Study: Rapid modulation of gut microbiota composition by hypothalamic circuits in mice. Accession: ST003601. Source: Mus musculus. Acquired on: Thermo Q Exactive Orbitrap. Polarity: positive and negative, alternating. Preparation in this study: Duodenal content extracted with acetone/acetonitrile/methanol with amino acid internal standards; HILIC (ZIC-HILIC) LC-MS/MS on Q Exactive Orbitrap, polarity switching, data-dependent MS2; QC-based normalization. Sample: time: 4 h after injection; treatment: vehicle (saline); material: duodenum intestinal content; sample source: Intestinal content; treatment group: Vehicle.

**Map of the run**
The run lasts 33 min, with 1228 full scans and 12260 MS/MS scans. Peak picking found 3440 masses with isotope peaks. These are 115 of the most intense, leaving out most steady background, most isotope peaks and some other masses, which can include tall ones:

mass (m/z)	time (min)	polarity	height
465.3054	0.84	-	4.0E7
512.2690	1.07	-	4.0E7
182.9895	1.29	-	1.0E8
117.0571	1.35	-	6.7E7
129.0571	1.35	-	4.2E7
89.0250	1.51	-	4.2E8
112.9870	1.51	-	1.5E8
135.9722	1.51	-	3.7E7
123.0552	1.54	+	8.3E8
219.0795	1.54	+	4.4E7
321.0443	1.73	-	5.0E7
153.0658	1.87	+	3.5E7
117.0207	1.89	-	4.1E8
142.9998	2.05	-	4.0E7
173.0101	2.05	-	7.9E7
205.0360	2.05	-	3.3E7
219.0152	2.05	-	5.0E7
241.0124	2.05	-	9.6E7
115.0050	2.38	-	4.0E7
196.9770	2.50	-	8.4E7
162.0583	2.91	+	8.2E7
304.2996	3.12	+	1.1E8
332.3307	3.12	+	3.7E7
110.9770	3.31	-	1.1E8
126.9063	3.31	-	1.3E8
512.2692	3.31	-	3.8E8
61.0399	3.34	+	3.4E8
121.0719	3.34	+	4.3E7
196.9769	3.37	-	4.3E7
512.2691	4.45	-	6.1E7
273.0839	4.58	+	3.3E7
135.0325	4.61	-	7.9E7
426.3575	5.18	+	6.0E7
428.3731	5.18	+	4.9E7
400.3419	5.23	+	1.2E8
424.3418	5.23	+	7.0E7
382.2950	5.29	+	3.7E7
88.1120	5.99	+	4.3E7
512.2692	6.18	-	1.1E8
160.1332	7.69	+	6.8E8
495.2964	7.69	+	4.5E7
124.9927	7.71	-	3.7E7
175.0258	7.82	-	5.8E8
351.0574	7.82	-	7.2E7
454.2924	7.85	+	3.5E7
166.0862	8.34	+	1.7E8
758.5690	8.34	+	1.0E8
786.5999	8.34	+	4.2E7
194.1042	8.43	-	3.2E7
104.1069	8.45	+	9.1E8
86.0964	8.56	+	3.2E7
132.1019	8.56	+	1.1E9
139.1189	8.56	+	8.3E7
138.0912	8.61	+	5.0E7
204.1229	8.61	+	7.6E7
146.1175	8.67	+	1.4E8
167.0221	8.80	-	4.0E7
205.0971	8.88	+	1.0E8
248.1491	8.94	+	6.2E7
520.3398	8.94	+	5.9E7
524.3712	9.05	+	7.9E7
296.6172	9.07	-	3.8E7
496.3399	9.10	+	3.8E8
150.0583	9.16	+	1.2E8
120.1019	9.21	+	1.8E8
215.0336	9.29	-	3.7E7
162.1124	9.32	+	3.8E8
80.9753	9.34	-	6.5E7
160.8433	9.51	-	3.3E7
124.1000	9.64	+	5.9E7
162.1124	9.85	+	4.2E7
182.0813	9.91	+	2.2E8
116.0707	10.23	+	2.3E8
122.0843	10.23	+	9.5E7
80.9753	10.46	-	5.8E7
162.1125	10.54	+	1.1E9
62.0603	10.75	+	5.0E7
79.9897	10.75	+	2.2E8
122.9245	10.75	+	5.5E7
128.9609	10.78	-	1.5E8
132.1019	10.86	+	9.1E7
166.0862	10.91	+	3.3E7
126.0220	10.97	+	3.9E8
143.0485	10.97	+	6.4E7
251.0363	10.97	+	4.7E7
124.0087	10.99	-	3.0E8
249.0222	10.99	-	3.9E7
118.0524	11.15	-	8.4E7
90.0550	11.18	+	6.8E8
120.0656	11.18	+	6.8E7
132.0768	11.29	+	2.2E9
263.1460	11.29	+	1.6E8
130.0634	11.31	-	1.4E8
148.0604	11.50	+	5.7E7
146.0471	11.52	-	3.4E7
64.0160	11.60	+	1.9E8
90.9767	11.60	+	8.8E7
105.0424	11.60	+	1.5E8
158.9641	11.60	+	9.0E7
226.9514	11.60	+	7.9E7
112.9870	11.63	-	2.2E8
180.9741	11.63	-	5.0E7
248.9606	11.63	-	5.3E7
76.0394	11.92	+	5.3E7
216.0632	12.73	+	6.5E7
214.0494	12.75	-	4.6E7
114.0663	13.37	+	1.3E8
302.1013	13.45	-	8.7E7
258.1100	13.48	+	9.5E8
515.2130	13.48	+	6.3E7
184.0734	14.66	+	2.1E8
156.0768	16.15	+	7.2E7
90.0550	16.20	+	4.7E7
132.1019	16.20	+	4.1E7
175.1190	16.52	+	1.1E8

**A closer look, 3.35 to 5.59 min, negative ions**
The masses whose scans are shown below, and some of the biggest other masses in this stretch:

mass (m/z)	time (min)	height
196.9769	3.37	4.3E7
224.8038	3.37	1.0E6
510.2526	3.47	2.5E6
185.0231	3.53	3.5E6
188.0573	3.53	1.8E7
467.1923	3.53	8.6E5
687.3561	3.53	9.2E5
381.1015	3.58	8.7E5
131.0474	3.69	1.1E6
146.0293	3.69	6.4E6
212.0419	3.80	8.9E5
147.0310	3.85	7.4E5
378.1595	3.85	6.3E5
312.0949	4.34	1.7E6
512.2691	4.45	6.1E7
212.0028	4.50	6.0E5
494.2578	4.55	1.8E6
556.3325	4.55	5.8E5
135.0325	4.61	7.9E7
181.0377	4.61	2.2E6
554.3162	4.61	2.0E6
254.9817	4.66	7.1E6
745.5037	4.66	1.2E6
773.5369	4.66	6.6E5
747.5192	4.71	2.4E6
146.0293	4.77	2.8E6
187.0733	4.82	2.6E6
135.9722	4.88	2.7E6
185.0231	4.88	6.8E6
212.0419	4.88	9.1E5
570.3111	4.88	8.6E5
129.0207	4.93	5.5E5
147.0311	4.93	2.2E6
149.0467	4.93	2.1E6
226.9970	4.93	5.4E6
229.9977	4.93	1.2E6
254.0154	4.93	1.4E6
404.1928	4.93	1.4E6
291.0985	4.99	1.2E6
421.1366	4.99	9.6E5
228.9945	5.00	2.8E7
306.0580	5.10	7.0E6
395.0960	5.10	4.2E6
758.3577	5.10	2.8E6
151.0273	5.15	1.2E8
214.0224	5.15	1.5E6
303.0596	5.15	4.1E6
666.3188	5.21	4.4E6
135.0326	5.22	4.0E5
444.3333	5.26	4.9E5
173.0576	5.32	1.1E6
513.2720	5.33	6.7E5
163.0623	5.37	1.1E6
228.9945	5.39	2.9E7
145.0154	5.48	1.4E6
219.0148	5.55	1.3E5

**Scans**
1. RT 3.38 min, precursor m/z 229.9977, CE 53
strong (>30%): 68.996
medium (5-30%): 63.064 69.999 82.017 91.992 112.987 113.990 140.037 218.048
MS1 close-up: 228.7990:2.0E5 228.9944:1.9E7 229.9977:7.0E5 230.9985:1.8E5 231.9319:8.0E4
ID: Ion formula probably C4H3F6O4-. What was isolated is the M+1 isotope of that ion. Confidence 0.72.

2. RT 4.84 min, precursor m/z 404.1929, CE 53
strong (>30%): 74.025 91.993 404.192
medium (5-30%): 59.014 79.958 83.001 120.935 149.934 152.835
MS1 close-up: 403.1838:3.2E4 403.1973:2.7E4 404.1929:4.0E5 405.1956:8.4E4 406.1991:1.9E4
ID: By mass alone: 74.025 C2H4NO2-, 59.014 C2H3O2-.

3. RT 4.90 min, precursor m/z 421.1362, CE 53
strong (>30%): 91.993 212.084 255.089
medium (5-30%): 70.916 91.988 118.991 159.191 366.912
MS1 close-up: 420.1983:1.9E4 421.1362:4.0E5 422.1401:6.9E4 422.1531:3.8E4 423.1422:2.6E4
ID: Composition C18H21N4O8-; not identified further. Much of the strong signal is not assigned to this ion.

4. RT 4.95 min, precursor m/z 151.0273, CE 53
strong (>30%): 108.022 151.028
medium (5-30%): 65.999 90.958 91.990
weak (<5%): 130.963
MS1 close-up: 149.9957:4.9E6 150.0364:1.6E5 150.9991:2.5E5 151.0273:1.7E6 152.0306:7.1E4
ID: Losses from the precursor: HNCO to 108.022. Formula candidates: C3H8N2O3P-, score 0.11.

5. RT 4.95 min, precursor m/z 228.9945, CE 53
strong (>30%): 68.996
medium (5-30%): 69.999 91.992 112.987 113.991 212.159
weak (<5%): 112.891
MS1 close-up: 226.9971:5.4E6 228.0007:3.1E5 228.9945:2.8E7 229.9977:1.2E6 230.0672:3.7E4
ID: Composition C4H3F6O4-; not identified further. A better scan would help confirm this. Confidence 0.96.
Peaks:
- 68.996 = CF3-

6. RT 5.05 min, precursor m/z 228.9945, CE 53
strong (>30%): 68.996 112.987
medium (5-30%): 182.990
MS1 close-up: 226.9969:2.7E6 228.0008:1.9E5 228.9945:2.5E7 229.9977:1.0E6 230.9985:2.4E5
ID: Ion formula probably C4H3F6O4-. Confidence 0.84.
Peaks:
- 182.990 = C3HF6O2- (CH2O2 lost)
- 68.996 = CF3-

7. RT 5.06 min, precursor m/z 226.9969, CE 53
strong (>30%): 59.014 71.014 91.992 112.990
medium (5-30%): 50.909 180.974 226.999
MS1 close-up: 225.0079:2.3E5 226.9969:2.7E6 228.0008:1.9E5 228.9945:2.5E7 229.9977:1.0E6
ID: Probably not a sample metabolite as such: magnesium adduct ion, MgC8H8O4Cl-. Confidence 0.55.

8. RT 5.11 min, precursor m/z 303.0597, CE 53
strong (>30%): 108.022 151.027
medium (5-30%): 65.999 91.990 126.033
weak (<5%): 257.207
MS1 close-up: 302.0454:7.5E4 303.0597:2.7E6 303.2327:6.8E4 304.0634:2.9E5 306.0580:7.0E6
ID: The ion at 151.027 would be the monomer if this is a proton-bound dimer. Formula candidates: C7H16N2O9P-, score 0.39.

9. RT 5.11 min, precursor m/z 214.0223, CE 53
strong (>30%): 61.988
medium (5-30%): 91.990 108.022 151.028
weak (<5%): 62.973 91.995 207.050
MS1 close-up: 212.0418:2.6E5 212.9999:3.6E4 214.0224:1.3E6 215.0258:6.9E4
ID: Not annotated.

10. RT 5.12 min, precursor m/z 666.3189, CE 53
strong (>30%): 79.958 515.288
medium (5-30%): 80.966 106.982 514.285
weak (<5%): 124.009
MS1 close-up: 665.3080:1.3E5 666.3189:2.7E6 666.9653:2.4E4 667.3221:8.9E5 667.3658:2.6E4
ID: Formula candidates: C37H46F2N3O4S-, score 0.39.

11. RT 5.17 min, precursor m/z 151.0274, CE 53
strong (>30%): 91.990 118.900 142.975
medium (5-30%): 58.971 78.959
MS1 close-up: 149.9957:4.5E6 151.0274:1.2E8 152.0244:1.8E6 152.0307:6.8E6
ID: Likely inorganic or metal-containing ion. Confidence 0.65.

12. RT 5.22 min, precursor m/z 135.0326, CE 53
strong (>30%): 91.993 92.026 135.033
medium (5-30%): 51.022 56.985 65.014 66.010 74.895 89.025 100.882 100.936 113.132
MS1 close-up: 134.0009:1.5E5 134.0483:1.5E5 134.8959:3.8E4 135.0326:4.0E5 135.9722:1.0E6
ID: Losses from the precursor: HNCO to 92.026, C6H6 to 56.985.

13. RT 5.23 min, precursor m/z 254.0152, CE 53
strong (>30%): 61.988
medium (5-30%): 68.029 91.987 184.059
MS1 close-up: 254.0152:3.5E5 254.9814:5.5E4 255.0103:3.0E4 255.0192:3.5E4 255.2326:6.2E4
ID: Ion formula probably C6H8NO10-. Confidence 0.51.

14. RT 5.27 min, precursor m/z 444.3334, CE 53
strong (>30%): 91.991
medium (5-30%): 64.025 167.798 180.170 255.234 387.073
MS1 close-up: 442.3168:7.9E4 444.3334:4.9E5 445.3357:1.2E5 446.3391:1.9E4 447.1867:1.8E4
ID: Ion formula probably C24H46NO6-. Confidence 0.71.
Peaks:
- 255.234 = C16H31O2-

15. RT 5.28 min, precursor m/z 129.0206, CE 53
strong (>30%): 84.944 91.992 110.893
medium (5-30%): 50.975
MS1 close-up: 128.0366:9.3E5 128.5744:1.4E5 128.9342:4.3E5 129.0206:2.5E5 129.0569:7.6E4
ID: Likely inorganic or metal-containing ion. Confidence 0.65. The spectrum may be mixed.

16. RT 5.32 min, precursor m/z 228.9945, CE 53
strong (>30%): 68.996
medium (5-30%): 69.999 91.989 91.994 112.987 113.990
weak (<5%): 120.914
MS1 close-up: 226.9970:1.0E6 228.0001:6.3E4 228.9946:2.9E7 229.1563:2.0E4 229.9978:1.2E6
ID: Composition C4H3F6O4-; not identified further. A better scan would help confirm this. Confidence 0.95.
Peaks:
- 68.996 = CF3-

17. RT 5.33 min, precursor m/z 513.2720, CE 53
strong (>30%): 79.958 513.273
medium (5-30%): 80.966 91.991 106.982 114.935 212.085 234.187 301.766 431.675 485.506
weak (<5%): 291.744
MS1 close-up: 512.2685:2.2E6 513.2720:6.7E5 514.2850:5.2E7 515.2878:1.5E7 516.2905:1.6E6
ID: Ion C26H42NO7S-, likely [M-H]- of C26H43NO7S; structure open. Confidence 0.91. Class: Steroids and steroid derivatives. What was isolated is the M+1 isotope of that ion.

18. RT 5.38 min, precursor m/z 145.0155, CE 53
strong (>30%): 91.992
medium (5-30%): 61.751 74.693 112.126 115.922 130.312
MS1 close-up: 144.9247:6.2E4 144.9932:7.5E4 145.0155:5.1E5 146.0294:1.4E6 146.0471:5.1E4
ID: Likely inorganic or metal-containing ion. A better scan would help confirm this. Confidence 0.78.

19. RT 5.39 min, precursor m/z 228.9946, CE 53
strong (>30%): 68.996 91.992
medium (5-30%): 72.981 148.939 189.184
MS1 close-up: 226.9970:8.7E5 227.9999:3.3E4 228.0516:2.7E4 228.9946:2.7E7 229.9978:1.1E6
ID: Composition C4H3F6O4-; not identified further. A better scan would help confirm this. Confidence 0.96.
Peaks:
- 68.996 = CF3-

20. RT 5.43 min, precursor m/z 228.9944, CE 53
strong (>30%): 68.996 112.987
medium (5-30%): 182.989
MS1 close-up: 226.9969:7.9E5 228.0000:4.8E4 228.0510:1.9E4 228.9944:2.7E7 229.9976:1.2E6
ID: Ion formula probably C4H3F6O4-. Confidence 0.84.
Peaks:
- 182.989 = C3HF6O2- (CH2O2 lost)
- 68.996 = CF3-

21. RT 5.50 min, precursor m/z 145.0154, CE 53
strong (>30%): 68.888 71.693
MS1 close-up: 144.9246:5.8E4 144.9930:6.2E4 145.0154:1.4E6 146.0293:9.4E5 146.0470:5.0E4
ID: Likely inorganic or metal-containing ion. A better scan would help confirm this. Confidence 0.78.

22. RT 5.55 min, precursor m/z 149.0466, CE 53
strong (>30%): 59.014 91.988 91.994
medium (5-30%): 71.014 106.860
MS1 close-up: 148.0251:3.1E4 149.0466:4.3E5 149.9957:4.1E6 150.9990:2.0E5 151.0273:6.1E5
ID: Ion formula probably C5H9O5-. Much of the strong signal is not assigned to this ion.

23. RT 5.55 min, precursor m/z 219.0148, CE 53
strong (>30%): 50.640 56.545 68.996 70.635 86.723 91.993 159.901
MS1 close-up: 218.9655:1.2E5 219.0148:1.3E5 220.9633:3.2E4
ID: Ion formula probably C7H7O8-. Another ion of the same compound would help confirm this. Much of the strong signal is not assigned to this ion.

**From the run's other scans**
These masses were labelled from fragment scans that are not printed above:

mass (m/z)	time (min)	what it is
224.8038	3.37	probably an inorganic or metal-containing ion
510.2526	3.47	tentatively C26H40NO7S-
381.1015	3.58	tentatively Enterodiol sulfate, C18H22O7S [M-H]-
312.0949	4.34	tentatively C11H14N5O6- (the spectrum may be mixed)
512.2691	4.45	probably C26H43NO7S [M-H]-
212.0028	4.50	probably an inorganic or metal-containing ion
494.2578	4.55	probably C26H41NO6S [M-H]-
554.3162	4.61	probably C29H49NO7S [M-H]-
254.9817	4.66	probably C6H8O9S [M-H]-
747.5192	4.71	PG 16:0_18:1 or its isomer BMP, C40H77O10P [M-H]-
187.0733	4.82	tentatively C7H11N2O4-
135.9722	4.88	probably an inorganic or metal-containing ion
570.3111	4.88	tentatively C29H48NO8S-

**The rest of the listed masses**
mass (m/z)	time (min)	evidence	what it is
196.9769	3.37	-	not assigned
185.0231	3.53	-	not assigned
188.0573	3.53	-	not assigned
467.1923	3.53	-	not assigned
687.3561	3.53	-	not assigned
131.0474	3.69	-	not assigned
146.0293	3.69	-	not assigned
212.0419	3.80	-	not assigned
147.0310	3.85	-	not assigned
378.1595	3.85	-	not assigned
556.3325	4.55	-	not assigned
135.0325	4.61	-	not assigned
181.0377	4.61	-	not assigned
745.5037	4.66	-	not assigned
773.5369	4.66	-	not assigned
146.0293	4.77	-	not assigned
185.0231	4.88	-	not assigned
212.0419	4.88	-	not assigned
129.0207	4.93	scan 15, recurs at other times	probably an inorganic or metal-containing ion (perhaps background, or a peak's tail)
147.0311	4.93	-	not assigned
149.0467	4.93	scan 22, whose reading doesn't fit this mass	not assigned
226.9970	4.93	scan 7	probably a magnesium adduct ion
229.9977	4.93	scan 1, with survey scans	probably an isotope peak of 226.9970
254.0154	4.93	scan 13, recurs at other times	tentatively C6H8NO10- (perhaps background, or a peak's tail)
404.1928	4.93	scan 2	not assigned
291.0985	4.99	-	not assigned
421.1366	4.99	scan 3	probably C18H21N4O8- (the spectrum may be mixed)
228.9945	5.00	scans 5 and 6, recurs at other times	probably C4H3F6O4- (perhaps background, or a peak's tail)
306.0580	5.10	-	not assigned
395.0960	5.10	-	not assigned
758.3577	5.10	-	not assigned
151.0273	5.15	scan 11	probably an inorganic or metal-containing ion
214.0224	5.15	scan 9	not assigned
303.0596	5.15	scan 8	not assigned
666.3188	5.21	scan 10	not assigned
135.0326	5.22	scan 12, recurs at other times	not assigned (perhaps background, or a peak's tail)
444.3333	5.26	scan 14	tentatively C24H46NO6-
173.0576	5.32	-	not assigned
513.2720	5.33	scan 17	perhaps an isotope peak of C26H42NO7S-
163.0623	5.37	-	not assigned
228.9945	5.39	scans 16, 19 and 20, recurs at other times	probably C4H3F6O4- (perhaps background, or a peak's tail)
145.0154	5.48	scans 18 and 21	probably an inorganic or metal-containing ion
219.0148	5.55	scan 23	tentatively C7H7O8- (the spectrum may be mixed)